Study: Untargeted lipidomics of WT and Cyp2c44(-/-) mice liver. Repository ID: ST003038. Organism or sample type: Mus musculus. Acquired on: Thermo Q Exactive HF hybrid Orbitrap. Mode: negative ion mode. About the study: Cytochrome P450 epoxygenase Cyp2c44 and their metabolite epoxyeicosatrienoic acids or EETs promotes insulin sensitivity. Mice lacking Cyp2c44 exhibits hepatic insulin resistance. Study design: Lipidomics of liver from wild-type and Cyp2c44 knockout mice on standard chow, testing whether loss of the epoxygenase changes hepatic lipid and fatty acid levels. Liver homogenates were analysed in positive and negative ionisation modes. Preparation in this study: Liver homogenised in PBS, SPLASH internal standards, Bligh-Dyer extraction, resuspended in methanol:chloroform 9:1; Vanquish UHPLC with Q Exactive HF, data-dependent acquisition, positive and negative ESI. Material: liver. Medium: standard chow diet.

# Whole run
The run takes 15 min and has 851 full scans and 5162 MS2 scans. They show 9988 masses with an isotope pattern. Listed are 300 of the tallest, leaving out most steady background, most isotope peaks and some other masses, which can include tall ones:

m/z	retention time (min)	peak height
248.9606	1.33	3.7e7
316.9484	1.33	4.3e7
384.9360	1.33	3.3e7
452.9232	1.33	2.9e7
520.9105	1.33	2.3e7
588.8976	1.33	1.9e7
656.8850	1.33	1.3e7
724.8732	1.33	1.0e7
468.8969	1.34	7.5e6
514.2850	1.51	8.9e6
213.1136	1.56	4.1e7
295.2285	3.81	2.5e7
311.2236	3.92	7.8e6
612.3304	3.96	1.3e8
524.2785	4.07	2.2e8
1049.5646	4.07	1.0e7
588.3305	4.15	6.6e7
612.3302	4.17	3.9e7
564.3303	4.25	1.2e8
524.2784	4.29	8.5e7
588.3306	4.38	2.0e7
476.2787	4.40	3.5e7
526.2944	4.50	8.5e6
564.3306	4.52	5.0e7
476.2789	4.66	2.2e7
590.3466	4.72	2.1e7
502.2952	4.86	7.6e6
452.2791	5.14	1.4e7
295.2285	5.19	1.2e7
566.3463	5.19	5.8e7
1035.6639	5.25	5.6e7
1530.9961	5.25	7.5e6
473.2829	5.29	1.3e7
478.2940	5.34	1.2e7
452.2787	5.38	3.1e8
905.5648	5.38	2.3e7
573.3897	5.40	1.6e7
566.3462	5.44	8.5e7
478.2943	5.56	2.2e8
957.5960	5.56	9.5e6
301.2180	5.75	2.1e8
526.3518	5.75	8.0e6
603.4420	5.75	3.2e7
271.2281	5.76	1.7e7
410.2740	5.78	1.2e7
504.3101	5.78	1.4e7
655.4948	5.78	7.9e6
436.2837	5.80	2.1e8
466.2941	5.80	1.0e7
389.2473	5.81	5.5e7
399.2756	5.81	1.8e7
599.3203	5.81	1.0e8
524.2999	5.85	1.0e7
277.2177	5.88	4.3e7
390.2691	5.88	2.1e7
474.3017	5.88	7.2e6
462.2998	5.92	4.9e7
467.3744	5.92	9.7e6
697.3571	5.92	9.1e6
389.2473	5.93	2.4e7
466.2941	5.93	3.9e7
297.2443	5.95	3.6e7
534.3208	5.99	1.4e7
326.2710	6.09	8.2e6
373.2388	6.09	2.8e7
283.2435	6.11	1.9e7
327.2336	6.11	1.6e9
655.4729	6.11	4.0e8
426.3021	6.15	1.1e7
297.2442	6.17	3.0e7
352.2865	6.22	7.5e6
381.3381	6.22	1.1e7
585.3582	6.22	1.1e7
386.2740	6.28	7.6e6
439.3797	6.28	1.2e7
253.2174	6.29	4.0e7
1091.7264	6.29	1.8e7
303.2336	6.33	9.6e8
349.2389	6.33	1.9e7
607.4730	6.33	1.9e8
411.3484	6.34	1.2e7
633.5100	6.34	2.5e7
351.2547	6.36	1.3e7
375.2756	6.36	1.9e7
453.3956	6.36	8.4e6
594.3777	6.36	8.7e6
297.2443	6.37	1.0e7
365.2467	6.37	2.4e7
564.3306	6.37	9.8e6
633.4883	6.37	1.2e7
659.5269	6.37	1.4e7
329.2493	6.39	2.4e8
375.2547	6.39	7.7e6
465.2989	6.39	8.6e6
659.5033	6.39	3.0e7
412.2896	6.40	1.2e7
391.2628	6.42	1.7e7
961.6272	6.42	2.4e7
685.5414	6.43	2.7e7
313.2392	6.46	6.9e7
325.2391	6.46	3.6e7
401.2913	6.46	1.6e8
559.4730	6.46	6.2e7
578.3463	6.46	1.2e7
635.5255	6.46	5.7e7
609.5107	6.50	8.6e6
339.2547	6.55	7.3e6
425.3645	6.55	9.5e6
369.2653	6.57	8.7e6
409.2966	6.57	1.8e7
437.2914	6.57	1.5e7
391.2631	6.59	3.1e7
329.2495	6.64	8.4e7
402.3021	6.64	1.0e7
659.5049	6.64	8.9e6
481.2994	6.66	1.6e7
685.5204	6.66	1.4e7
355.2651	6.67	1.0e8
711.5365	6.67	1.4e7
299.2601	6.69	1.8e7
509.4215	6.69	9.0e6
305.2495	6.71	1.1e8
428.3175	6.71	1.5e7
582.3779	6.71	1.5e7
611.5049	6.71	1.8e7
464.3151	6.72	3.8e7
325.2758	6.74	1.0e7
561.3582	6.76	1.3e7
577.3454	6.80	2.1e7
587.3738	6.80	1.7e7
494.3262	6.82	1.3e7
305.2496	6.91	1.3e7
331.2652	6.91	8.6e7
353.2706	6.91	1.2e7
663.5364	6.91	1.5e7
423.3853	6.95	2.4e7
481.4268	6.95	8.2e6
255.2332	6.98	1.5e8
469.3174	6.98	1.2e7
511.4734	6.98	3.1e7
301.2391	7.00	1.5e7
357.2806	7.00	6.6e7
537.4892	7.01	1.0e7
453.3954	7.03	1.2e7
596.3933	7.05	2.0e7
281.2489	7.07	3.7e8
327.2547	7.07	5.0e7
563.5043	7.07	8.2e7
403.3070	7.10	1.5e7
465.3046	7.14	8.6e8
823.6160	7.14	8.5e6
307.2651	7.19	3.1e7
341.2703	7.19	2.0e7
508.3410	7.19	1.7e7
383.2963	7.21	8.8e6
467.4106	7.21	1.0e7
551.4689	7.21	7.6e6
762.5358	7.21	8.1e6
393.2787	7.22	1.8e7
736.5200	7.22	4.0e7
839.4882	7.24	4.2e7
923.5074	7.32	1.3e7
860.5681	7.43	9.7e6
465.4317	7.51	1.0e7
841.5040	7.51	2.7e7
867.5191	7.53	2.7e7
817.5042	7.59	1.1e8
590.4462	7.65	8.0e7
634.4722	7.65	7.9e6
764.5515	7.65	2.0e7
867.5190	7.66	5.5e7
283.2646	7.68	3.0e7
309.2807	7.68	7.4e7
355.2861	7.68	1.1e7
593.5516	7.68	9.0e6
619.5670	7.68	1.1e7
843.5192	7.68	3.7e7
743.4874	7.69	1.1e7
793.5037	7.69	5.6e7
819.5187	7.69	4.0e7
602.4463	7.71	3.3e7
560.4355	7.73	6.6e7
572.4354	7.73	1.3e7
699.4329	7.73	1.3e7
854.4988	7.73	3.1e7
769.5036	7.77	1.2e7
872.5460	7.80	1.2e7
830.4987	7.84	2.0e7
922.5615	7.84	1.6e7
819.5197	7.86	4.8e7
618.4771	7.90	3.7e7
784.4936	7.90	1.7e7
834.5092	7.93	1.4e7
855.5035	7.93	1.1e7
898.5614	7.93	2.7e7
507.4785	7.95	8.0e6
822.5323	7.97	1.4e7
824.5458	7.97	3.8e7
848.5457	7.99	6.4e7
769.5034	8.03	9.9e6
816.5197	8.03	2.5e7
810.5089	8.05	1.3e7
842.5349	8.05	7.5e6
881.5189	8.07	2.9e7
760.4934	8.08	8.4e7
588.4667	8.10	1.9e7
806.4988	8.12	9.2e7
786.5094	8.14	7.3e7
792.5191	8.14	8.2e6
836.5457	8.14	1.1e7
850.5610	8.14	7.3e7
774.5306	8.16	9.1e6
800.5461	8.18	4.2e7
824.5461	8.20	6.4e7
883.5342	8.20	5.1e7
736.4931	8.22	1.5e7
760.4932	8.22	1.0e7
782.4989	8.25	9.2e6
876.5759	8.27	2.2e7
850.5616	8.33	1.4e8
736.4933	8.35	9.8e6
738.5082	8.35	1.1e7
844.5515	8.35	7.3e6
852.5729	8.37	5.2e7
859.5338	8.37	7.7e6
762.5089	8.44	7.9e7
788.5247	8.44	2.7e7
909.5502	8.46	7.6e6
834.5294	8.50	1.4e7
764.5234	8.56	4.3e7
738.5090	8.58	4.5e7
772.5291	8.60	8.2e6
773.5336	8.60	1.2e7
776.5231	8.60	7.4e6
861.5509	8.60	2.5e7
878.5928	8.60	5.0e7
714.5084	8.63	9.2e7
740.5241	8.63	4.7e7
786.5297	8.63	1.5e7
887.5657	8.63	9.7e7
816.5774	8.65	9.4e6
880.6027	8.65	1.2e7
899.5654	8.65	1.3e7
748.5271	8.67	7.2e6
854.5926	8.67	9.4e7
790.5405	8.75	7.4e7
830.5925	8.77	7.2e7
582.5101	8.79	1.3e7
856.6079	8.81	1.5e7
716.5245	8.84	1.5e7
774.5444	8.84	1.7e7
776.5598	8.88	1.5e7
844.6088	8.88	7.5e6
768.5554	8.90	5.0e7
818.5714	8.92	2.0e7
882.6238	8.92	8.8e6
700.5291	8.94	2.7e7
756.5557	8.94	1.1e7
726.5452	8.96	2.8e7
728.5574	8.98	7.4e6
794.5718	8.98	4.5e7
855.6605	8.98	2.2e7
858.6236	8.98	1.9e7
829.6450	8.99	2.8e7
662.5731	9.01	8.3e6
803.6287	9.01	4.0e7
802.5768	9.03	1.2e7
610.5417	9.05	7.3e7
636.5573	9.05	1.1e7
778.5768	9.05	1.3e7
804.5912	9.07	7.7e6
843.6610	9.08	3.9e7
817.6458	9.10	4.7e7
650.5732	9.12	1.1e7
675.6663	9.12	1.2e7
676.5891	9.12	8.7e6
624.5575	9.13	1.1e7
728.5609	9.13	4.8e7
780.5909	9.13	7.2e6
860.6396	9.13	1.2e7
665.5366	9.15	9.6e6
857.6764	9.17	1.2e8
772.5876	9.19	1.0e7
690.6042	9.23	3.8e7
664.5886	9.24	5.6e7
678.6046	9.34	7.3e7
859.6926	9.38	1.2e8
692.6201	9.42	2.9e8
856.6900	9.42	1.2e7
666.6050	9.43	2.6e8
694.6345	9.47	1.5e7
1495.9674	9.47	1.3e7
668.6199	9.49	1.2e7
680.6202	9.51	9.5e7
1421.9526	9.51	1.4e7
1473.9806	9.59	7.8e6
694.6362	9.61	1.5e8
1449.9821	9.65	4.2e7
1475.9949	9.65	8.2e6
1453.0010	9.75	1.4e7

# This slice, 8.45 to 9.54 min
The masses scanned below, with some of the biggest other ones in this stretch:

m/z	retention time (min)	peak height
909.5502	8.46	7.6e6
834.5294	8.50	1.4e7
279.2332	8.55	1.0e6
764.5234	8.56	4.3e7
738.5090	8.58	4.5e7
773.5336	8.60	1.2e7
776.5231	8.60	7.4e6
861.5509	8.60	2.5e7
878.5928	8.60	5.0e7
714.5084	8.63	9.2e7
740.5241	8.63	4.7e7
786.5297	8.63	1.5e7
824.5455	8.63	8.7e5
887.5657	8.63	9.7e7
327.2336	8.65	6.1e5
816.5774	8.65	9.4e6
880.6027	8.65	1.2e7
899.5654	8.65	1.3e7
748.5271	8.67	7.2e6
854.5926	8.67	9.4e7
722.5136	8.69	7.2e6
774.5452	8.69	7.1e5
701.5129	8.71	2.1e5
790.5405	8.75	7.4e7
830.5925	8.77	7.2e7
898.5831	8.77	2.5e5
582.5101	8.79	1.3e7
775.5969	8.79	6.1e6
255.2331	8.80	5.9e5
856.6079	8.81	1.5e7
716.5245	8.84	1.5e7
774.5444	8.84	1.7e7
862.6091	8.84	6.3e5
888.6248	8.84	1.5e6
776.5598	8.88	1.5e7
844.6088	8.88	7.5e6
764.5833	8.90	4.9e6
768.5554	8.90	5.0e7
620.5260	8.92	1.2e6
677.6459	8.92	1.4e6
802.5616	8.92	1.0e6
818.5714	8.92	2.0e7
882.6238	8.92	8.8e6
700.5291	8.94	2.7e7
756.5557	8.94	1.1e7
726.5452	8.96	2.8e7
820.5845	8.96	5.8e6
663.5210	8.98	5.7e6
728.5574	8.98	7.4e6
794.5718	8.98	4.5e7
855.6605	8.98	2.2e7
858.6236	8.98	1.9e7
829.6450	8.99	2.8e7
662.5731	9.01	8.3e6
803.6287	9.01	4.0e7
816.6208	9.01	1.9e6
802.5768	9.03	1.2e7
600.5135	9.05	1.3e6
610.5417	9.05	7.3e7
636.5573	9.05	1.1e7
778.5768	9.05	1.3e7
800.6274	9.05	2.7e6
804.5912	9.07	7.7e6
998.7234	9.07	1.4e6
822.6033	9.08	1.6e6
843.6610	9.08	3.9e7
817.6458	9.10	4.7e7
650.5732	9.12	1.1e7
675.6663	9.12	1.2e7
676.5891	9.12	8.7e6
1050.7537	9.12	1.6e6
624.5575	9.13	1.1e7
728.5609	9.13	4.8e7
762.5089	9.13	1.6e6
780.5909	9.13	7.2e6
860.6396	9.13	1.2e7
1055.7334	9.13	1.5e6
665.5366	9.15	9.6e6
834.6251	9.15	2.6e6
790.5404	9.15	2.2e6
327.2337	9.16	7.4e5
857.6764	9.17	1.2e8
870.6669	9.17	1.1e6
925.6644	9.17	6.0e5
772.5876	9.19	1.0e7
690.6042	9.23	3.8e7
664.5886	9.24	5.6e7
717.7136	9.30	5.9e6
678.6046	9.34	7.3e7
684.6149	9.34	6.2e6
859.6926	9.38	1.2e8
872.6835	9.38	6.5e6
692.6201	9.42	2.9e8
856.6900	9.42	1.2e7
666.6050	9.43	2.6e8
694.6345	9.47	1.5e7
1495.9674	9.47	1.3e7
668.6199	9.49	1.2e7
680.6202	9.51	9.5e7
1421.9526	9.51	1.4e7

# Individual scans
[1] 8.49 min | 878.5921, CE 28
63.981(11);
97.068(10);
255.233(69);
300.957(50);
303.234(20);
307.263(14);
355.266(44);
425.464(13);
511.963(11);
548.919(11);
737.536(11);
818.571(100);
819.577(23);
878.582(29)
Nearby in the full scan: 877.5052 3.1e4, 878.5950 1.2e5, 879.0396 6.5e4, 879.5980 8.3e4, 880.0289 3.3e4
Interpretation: [M+HCOO]- of PC 16:0_24:6, C48H84NO8P (rule-based lipid annotation). Double-bond positions are not determined.
Peaks:
  255.233 C16H31O2-
  303.234 C20H31O2-
  355.266 C24H35O2-
  818.571 C47H81NO8P-

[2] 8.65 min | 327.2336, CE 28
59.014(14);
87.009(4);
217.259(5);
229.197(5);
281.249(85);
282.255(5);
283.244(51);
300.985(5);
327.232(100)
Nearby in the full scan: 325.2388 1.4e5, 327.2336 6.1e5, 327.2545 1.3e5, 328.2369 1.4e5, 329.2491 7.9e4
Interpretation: The ion is C22H31O2-. May be an in-source fragment.

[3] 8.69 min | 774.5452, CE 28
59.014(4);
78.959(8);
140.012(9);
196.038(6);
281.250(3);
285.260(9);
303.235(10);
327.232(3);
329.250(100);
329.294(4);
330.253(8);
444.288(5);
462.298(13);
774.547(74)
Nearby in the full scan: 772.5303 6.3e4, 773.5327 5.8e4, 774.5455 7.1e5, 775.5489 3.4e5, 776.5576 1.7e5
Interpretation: Tentatively the lipid PE O-40:7 (C45H78NO7P, [M-H]-). (p = 0.53).
Peaks:
  59.014 C2H3O2-
  78.959 O3P-
  140.012 C2H7NO4P-
  196.038 C5H11NO5P-
  285.260 C21H33-
  329.250 C22H33O2-
  444.288 C23H43NO5P-
  462.298 C23H45NO6P-
  774.547 C45H77NO7P- precursor

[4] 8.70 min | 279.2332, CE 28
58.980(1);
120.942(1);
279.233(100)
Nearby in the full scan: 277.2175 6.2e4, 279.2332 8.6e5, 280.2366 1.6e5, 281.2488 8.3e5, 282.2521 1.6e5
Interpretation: Tentative composition C18H31O2-. A better scan would help confirm this.

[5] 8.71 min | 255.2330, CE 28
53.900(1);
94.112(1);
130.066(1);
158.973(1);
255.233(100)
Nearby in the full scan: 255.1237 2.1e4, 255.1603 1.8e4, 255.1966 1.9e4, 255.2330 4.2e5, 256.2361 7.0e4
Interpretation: Tentative composition C16H31O2-. May be an in-source fragment.

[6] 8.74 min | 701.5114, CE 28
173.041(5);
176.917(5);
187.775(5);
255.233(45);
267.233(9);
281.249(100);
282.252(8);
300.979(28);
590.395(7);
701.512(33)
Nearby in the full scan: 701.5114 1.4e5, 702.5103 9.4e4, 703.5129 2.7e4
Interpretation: Tentatively CCCCCC=CCCCCCCCCCCC(=O)OC(COC(=O)CCCCCCCCCCCCCCC)COP(=O)(O)OCC or a related isomer (C39H75O8P, [M-H]-). (p = 0.52). Likely class: Glycerophospholipids.
Peaks:
  255.233 C16H31O2-
  267.233 C17H31O2-
  281.249 C18H33O2-
  701.512 C39H74O8P- precursor

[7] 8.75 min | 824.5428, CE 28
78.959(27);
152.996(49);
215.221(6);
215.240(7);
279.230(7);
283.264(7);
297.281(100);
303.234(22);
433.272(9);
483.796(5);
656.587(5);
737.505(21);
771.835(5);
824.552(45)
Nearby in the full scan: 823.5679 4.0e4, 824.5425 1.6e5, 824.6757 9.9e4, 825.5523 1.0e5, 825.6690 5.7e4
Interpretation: Ion C45H79NO10P-, likely [M-H]- of C45H80NO10P; structure open. (p = 0.97). Likely class: Glycerophospholipids.
Peaks:
  78.959 O3P-
  152.996 C3H6O5P-
  283.264 C18H35O2-
  297.281 C19H37O2-
  303.234 C20H31O2-
  433.272 C22H42O6P-
  824.552 C45H79NO10P- precursor

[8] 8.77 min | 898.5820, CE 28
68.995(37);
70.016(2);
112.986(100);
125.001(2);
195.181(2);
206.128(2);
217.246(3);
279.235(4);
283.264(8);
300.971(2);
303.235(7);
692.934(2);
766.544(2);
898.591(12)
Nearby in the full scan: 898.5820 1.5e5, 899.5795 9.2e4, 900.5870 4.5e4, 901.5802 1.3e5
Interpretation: Tentative composition C46H86NNaO12P-. This ion alone may not settle the call. (p = 0.80).
Peaks:
  112.986 C2H2NaO4-
  283.264 C18H35O2-
  898.591 C46H86NNaO12P- precursor

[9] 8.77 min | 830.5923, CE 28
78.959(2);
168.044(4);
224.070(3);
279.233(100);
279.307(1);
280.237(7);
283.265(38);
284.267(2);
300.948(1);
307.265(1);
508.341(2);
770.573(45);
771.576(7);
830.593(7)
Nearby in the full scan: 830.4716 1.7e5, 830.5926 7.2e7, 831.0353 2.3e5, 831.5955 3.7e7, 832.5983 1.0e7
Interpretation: Level 3: PC 18:0_18:2 | C44H84NO8P | [M+HCOO]-.
Peaks:
  279.233 C18H31O2-
  283.265 C18H35O2-
  770.573 C43H81NO8P-
  830.593 C45H85NO10P- precursor

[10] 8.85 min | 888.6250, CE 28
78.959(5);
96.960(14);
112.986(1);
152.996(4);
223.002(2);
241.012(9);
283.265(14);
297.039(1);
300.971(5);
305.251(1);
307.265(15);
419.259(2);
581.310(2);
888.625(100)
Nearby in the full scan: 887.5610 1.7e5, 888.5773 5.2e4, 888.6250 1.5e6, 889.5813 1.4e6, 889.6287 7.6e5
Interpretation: Tentative composition C48H90NO11S-. This ion alone may not settle the call. (p = 0.78).
Peaks:
  96.960 HO4S-
  283.265 C18H35O2-
  307.265 C20H35O2-
  419.259 C28H35O3-
  888.625 C48H90NO11S- precursor

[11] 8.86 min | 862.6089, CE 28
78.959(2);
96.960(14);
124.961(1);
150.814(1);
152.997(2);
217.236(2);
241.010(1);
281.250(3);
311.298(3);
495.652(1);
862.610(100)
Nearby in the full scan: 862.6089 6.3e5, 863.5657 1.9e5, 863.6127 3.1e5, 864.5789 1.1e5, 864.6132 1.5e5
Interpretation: Ion C46H88NO11S-, likely [M-H]- of C46H89NO11S; structure open. (p = 0.82). Likely class: Sphingolipids.
Peaks:
  96.960 HO4S-
  281.250 C18H33O2-
  862.610 C46H88NO11S- precursor

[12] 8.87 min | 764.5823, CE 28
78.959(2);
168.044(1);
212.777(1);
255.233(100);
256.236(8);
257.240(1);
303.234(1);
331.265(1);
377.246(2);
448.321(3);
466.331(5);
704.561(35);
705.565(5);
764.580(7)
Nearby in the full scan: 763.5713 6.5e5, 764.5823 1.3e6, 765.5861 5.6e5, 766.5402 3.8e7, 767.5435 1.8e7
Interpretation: Ion C41H83NO9P-, likely [M+HCOO]- of C40H82NO7P; structure open. (p = 0.97). Likely class: Glycerophospholipids.
Peaks:
  255.233 C16H31O2-
  466.331 C23H49NO6P-
  704.561 C39H79NO7P-
  764.580 C41H83NO9P- precursor

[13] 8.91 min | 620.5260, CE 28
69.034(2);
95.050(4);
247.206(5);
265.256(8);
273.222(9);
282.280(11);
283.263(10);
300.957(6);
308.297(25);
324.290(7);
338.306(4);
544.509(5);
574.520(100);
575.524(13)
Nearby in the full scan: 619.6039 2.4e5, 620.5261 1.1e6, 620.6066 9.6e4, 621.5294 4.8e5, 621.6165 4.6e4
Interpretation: Tentative composition C38H70NO5-. (p = 0.84).
Peaks:
  247.206 C17H27O-
  273.222 C19H29O-
  282.280 C18H36NO-
  308.297 C20H38NO-
  324.290 C20H38NO2-
  338.306 C21H40NO2-
  544.509 C36H66NO2-
  574.520 C37H68NO3-

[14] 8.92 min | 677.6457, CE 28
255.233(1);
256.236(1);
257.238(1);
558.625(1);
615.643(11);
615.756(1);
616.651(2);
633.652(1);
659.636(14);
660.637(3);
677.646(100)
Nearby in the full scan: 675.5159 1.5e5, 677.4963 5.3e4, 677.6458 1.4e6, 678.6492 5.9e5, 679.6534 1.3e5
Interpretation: Ion C44H85O4-, likely [M-H]- of C44H86O4; structure open.

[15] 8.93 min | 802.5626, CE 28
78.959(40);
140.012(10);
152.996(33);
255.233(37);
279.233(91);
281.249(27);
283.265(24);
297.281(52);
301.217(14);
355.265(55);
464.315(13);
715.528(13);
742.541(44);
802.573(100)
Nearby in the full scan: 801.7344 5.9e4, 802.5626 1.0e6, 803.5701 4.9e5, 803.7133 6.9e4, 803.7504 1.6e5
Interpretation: Precursor loses C2H4O2 to 742.541. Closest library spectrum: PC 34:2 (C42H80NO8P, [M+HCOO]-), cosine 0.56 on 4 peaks; too weak to name it.

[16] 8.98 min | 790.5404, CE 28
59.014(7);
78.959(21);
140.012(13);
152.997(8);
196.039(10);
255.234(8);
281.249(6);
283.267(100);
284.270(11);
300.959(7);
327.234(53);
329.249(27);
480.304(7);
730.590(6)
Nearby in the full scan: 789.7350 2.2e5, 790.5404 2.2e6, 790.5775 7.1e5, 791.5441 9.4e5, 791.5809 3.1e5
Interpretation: PE 18:1_22:5, C45H78NO8P, [M-H]-; phosphatidylethanolamine by its class-specific fragments.
Peaks:
  59.014 C2H3O2-
  78.959 O3P-
  140.012 C2H7NO4P-
  152.997 C3H6O5P-
  196.039 C5H11NO5P-
  255.234 C16H31O2-
  281.249 C18H33O2-
  327.234 C22H31O2-
  329.249 C22H33O2-

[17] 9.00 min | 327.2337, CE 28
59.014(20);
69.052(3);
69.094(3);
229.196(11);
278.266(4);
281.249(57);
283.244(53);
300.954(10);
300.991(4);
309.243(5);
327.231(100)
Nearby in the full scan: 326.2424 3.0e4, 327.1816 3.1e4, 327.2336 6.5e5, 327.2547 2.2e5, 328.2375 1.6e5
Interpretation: Precursor loses CO2 to 283.244. Fragments with one fitting formula: 59.014 C2H3O2-.

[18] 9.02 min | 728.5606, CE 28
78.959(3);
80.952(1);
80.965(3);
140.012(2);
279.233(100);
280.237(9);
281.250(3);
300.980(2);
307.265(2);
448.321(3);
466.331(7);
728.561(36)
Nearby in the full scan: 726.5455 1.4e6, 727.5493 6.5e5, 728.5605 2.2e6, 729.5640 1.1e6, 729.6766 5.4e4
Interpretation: Ion C41H79NO7P-, likely [M-H]- of C41H80NO7P; structure open. (p = 0.99). Likely class: Glycerophospholipids.
Peaks:
  279.233 C18H31O2-
  466.331 C23H49NO6P-
  728.561 C41H79NO7P- precursor

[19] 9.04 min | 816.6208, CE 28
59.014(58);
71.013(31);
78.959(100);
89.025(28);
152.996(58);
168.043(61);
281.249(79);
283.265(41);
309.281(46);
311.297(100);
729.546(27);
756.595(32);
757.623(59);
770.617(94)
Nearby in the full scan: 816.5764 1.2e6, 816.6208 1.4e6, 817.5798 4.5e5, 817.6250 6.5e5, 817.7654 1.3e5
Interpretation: Tentative composition C45H86NO11-. (p = 0.75).
Peaks:
  59.014 C2H3O2-
  71.013 C3H3O2-
  89.025 C3H5O3-
  168.043 C8H8O4-•
  281.249 C18H33O2-
  283.265 C18H35O2-
  309.281 C20H37O2-
  311.297 C20H39O2-
  757.623 C44H85O9-
  770.617 C44H84NO9-

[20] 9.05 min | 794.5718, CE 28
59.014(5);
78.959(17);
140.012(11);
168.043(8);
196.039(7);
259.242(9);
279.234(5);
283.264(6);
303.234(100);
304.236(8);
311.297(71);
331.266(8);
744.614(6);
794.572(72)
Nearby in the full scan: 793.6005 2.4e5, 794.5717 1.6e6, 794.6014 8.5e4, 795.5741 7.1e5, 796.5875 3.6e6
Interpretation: [M-H]- of PE 20:0_20:4, C45H82NO8P (rule-based lipid annotation).
Peaks:
  59.014 C2H3O2-
  78.959 O3P-
  140.012 C2H7NO4P-
  168.043 C4H11NO4P-
  196.039 C5H11NO5P-
  279.234 C18H31O2-
  283.264 C18H35O2-
  303.234 C20H31O2-
  311.297 C20H39O2-
  331.266 C22H35O2-
  794.572 C45H81NO8P- precursor

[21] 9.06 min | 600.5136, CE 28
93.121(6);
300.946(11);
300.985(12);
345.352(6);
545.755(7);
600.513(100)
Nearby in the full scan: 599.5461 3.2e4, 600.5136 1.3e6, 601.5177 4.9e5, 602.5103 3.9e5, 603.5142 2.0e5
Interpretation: Likely inorganic or metal-containing ion. (p = 0.65)

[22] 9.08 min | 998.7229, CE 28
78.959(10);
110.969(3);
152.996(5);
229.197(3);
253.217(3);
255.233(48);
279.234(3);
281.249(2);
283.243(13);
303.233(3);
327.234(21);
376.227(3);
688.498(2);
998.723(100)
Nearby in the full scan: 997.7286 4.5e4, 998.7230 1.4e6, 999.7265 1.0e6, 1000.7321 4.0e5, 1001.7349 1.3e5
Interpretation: Tentative composition C59H101NO9P-. (p = 0.83).
Peaks:
  78.959 O3P-
  152.996 C3H6O5P-
  229.197 C17H25-
  253.217 C16H29O2-
  255.233 C16H31O2-
  279.234 C18H31O2-
  281.249 C18H33O2-
  283.243 C21H31-
  303.233 C20H31O2-
  327.234 C22H31O2-
  376.227 C18H35NO5P-
  688.498 C44H66NO5-
  998.723 C59H101NO9P- precursor
Chance of each structure for C59H102NO9P [M-H]-:
  0.19 CCC=CCC=CCC=CCC=CCC=CCC=CCCC(=O)NCCOP(=O)(O)OCC(COC(=O)CCCCCCCCCCCCCCC)OC(=O)CCCCCCCC=CCCCCCC
  0.18 CCC=CCC=CCC=CCC=CCC=CCC=CCCC(=O)NCCOP(=O)(O)OCC(COC(=O)CCCCCCCCCCCCCCC)OC(=O)CCCCC=CCCCCCCCCC
  0.04 CCCCCC=CCC=CCC=CCC=CCCCC(=O)OC(COC(=O)CCCCCCCCCCCCCCC)COP(=O)(O)OCCNC(=O)CCCCC=CCC=CCC=CCCCCC
  0.59 none of these

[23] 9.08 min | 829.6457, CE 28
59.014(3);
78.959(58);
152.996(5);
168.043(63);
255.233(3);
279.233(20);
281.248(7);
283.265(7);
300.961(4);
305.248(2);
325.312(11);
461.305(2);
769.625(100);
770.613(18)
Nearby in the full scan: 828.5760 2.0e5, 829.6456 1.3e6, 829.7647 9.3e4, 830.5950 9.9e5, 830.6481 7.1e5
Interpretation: Fragments are those of a sphingomyelin. Mass fits SM 40:2;O2, C45H89N2O6P, as [M+HCOO]-.
Peaks:
  78.959 O3P-
  152.996 C3H6O5P-
  168.043 C4H11NO4P-
  279.233 C18H31O2-
  281.248 C18H33O2-
  283.265 C18H35O2-
  325.312 C21H41O2-
  769.625 C44H86N2O6P-

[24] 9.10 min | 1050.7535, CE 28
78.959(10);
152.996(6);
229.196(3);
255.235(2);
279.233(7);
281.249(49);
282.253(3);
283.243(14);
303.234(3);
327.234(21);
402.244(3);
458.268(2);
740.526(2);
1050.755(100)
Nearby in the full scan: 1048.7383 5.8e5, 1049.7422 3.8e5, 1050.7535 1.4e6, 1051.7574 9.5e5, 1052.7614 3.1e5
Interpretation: Tentative composition C63H105NO9P-. (p = 0.51).
Peaks:
  78.959 O3P-
  152.996 C3H6O5P-
  229.196 C17H25-
  279.233 C18H31O2-
  281.249 C18H33O2-
  283.243 C21H31-
  303.234 C20H31O2-
  327.234 C22H31O2-
  458.268 C23H41NO6P-
  1050.755 C63H105NO9P- precursor

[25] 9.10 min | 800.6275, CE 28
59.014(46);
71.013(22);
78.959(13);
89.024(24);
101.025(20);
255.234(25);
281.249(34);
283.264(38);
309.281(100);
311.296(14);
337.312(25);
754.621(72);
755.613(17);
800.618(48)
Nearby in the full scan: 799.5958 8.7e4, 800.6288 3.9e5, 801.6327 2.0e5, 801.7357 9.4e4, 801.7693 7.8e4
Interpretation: Tentative composition C45H86NO10-. (p = 0.77).
Peaks:
  59.014 C2H3O2-
  71.013 C3H3O2-
  89.024 C3H5O3-
  101.025 C4H5O3-
  255.234 C16H31O2-
  281.249 C18H33O2-
  283.264 C18H35O2-
  309.281 C20H37O2-
  311.296 C20H39O2-
  337.312 C22H41O2-
  754.621 C44H84NO8-
  800.618 C45H86NO10- precursor

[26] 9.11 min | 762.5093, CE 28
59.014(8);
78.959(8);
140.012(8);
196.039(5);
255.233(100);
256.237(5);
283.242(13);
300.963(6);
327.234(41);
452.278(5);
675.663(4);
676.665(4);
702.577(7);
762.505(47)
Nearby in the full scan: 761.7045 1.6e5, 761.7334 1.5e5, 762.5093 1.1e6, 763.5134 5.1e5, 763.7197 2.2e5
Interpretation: Level 3: PE 16:0_22:6 | C43H74NO8P | [M-H]-.
Peaks:
  59.014 C2H3O2-
  78.959 O3P-
  140.012 C2H7NO4P-
  196.039 C5H11NO5P-
  255.233 C16H31O2-
  327.234 C22H31O2-
  452.278 C21H43NO7P-
  762.505 C43H73NO8P- precursor

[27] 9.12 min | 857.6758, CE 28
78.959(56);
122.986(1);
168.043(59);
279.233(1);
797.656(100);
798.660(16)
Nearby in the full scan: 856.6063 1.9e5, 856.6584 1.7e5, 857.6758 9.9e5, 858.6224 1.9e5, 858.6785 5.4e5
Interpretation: Level 3: SM 42:2;O2 | C47H93N2O6P | [M+HCOO]-.
Peaks:
  78.959 O3P-
  168.043 C4H11NO4P-
  797.656 C46H90N2O6P-

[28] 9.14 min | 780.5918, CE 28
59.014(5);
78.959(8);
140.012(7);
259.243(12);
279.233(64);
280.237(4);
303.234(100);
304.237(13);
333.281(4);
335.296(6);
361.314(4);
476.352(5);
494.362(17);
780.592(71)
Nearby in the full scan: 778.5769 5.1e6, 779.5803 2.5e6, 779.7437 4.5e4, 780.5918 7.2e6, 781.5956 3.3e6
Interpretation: Ion C45H83NO7P-, likely [M-H]- of C45H84NO7P; structure open. (p = 0.94). Likely class: Glycerophospholipids.
Peaks:
  59.014 C2H3O2-
  78.959 O3P-
  140.012 C2H7NO4P-
  259.243 C19H31-
  279.233 C18H31O2-
  303.234 C20H31O2-
  333.281 C22H37O2-
  335.296 C22H39O2-
  476.352 C25H51NO5P-
  494.362 C25H53NO6P-
  780.592 C45H83NO7P- precursor

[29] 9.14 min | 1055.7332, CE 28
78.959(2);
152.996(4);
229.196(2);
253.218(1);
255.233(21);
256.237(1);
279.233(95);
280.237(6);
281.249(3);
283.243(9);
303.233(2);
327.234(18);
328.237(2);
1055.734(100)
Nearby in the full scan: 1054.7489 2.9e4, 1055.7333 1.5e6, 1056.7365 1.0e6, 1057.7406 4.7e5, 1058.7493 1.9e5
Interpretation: Ion C62H104O11P-, likely [M-H]- of C62H105O11P; structure open. (p = 0.96). Likely class: Glycerophospholipids.
Peaks:
  255.233 C16H31O2-
  279.233 C18H31O2-
  283.243 C21H31-
  327.234 C22H31O2-
  1055.734 C62H104O11P- precursor
Chance of each structure for C62H105O11P [M-H]-:
  0.23 CCC=CCC=CCC=CCC=CCC=CCC=CCCC(=O)OC(COC(=O)CCCCCCCC=CCC=CCCCCC)COP(=O)(O)OCC(CO)OC(=O)CCCCCCCCCCCCCCC
  0.19 CCC=CCC=CCC=CCC=CCC=CCC=CCCC(=O)OC(COC(=O)CCCCCCCCCCCCCCC)COP(=O)(O)OCC(CO)OC(=O)CCCCCCCC=CCC=CCCCCC
  0.10 CCC=CCC=CCC=CCC=CCC=CCC=CCCC(=O)OCC(COP(=O)(O)OCC(CO)OC(=O)CCCCCCCCCCCCCCC)OC(=O)CCCCCCCC=CCC=CCCCCC
  0.48 none of these

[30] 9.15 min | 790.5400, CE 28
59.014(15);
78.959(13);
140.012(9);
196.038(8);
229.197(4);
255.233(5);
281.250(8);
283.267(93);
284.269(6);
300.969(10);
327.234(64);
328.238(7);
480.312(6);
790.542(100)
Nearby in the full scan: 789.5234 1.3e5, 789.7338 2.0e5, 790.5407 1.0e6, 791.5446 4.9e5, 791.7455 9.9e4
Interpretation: The ion is C45H77NO8P-.

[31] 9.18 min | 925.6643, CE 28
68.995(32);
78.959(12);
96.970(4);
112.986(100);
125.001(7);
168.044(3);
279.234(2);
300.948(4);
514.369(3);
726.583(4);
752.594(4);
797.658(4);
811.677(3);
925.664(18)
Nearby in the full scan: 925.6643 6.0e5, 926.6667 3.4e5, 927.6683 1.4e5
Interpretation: Appears at about the same time as scan 27, and together they fit one molecule, C47H93N2O6P, as [M+HCOO]- there and [M+HCOO+HCOONa]- here. That would make the ion C49H95N2NaO10P-.
Peaks:
  68.995 CH2NaO2-
  78.959 O3P-
  96.970 H2O4P-
  112.986 C2H2NaO4-
  797.658 C46H90N2O6P-
  925.664 C49H95N2NaO10P- precursor

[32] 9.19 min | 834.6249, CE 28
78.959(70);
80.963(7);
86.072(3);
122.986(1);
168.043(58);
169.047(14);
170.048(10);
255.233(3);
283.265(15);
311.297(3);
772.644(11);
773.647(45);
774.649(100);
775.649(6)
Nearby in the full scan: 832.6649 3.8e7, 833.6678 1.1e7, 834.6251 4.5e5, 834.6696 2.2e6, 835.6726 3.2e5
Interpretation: Tentative composition C45H89NO10P-. The spectrum may be mixed.

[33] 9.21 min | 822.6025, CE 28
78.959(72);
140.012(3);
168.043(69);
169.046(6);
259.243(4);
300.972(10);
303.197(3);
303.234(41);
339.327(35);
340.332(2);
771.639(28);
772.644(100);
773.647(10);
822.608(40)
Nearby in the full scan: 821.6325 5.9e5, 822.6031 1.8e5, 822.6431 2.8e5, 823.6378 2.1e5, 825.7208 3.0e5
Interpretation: The ion is C47H85NO8P-. (p = 0.96) Likely class: Glycerophospholipids. The spectrum may be mixed.
Peaks:
  78.959 O3P-
  168.043 C4H11NO4P-
  259.243 C19H31-
  303.234 C20H31O2-
  339.327 C22H43O2-
  822.608 C47H85NO8P- precursor

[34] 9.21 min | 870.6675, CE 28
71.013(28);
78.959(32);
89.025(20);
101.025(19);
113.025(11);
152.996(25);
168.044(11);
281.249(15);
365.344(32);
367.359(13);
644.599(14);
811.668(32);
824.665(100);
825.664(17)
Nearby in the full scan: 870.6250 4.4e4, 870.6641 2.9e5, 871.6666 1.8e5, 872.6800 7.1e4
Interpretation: Ion C49H92NO11-, likely [M+HCOO]- of C48H91NO9; structure open. (p = 0.86).
Peaks:
  71.013 C3H3O2-
  89.025 C3H5O3-
  101.025 C4H5O3-
  113.025 C5H5O3-
  168.044 C8H8O4-•
  281.249 C18H33O2-
  365.344 C24H45O2-
  367.359 C24H47O2-
  644.599 C42H78NO3-
  811.668 C48H91O9-
  824.665 C48H90NO9-

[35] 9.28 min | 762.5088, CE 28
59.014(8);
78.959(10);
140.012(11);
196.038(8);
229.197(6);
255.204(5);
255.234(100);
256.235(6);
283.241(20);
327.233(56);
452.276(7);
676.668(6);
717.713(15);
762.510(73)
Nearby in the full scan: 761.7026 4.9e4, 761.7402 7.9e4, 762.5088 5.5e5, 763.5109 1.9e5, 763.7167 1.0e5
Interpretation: phosphatidylethanolamine; PE 16:0_22:6; C43H74NO8P; [M-H]-.
Peaks:
  59.014 C2H3O2-
  78.959 O3P-
  140.012 C2H7NO4P-
  196.038 C5H11NO5P-
  229.197 C17H25-
  255.234 C16H31O2-
  327.233 C22H31O2-
  762.510 C43H73NO8P- precursor

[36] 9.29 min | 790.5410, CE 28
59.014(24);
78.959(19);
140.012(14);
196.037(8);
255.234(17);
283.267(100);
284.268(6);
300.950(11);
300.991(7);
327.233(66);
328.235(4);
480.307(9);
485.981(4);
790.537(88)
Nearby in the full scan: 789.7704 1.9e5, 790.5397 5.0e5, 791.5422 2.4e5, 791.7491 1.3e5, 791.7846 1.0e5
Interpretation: The ion is C45H77NO8P-. (p = 0.99). Likely class: Glycerophospholipids.
Peaks:
  59.014 C2H3O2-
  78.959 O3P-
  140.012 C2H7NO4P-
  255.234 C16H31O2-
  327.233 C22H31O2-
  790.537 C45H77NO8P- precursor

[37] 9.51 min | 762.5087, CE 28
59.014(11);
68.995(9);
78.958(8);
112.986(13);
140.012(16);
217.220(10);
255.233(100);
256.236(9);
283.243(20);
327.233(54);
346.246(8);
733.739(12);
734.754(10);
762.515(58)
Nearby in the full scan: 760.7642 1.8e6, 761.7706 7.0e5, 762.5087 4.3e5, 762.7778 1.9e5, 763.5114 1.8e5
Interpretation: PE 16:0_22:6, C43H74NO8P, [M-H]-; phosphatidylethanolamine by its class-specific fragments.
Peaks:
  59.014 C2H3O2-
  78.958 O3P-
  140.012 C2H7NO4P-
  255.233 C16H31O2-
  283.243 C21H31-
  327.233 C22H31O2-
  762.515 C43H73NO8P- precursor

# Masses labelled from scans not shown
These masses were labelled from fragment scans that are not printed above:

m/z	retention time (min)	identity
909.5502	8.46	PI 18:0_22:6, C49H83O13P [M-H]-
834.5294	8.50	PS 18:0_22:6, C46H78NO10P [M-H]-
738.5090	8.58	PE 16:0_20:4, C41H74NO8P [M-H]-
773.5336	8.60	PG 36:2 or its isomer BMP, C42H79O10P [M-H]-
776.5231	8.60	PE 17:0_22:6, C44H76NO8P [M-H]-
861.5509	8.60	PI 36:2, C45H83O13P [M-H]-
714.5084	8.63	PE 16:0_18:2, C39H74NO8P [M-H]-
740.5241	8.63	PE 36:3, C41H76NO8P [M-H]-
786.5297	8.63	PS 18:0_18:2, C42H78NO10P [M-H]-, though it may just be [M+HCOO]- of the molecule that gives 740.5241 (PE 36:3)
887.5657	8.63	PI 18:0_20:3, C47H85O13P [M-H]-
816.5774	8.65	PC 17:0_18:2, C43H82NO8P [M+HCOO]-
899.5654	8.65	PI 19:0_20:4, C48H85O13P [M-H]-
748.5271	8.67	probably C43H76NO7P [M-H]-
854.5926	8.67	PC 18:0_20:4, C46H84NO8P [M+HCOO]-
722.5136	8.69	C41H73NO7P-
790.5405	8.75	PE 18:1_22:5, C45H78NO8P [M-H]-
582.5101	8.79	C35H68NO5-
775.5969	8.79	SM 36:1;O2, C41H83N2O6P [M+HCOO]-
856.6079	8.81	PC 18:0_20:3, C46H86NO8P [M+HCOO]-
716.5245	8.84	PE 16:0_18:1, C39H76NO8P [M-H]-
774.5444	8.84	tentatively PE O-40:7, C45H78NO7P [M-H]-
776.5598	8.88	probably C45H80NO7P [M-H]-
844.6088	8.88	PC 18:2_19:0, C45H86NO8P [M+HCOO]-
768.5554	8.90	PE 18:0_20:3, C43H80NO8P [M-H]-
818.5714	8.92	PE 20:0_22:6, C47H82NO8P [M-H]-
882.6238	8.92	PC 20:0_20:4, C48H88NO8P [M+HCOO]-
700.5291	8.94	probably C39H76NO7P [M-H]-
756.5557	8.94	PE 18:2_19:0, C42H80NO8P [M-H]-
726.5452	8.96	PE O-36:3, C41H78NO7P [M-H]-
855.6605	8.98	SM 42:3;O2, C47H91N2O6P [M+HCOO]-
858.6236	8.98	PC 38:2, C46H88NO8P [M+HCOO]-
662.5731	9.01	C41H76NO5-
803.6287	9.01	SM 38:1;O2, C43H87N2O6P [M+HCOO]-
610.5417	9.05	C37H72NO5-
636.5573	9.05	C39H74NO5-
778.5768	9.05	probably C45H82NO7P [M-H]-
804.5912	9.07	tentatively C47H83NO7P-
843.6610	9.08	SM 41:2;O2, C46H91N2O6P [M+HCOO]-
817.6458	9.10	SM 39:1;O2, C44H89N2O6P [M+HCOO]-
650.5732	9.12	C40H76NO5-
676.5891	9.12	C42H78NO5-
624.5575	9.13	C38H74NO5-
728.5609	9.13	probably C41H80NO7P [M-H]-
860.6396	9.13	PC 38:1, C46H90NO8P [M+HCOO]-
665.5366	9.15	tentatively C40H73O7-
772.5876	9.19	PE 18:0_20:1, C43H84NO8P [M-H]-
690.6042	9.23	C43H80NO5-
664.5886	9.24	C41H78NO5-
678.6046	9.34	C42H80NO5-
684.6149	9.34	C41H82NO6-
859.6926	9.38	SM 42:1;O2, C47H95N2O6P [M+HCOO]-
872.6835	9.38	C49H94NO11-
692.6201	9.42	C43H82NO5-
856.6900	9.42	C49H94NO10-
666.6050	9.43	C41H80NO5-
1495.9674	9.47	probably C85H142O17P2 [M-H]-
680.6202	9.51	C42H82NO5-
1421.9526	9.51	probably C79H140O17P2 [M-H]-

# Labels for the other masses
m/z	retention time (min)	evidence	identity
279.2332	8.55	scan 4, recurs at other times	tentatively C18H31O2- (perhaps background, or a peak's tail)
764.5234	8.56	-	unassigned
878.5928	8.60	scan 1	PC 16:0_24:6, C48H84NO8P [M+HCOO]-
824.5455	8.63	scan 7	probably C45H80NO10P [M-H]-
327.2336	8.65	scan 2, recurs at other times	probably C22H31O2- (perhaps background, or a peak's tail)
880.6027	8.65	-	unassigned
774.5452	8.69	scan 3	tentatively PE O-40:7, C45H78NO7P [M-H]-
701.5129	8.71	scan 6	tentatively CCCCCC=CCCCCCCCCCCC(=O)OC(COC(=O)CCCCCCCCCCCCCCC)COP(=O)(O)OCC or an isomer, C39H75O8P [M-H]-
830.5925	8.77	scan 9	PC 18:0_18:2, C44H84NO8P [M+HCOO]-
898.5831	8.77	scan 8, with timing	probably [M+HCOO+HCOONa]- of the molecule that gives 830.5925 (PC 18:0_18:2)
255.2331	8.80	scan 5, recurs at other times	tentatively C16H31O2- (perhaps background, or a peak's tail)
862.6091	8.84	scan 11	probably C46H89NO11S [M-H]-
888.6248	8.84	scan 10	tentatively C48H90NO11S-
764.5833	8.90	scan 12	probably C40H82NO7P [M+HCOO]-
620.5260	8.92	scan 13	tentatively C38H70NO5-
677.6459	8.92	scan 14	probably C44H86O4 [M-H]-
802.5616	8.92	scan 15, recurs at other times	unassigned (perhaps background, or a peak's tail)
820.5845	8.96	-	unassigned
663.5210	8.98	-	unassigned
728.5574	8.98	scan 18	probably C41H80NO7P [M-H]-
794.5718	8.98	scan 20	PE 20:0_20:4, C45H82NO8P [M-H]-
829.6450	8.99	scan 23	SM 40:2;O2, C45H89N2O6P [M+HCOO]-
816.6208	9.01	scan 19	tentatively C45H86NO11-
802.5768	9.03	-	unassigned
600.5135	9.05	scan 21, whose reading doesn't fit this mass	unassigned
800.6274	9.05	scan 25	tentatively C45H86NO10-
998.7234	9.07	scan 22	tentatively C59H101NO9P-
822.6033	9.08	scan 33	C47H85NO8P- (the spectrum may be mixed)
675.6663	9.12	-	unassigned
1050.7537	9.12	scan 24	tentatively C63H105NO9P-
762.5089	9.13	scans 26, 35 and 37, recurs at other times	PE 16:0_22:6, C43H74NO8P [M-H]- (perhaps background, or a peak's tail)
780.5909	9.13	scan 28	probably C45H84NO7P [M-H]-
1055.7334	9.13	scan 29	probably C62H105O11P [M-H]-
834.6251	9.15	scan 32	tentatively C45H89NO10P- (the spectrum may be mixed)
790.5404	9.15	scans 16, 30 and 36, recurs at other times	PE 18:1_22:5, C45H78NO8P [M-H]- (perhaps background, or a peak's tail)
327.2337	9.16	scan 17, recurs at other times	unassigned (perhaps background, or a peak's tail)
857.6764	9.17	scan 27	SM 42:2;O2, C47H93N2O6P [M+HCOO]-
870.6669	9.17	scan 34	probably C48H91NO9 [M+HCOO]-
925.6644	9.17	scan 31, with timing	probably [M+HCOO+HCOONa]- of the molecule that gives 857.6764 (SM 42:2;O2)
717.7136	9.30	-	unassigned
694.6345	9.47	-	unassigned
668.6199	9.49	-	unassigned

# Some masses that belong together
- At 8.77 min, 2 masses probably come from one molecule, PC 18:0_18:2 (C44H84NO8P): 830.5925 [M+HCOO]- and 898.5831 [M+HCOO+HCOONa]-.
- At 9.17 min, 2 masses probably come from one molecule, SM 42:2;O2 (C47H93N2O6P): 857.6764 [M+HCOO]- and 925.6644 [M+HCOO+HCOONa]-.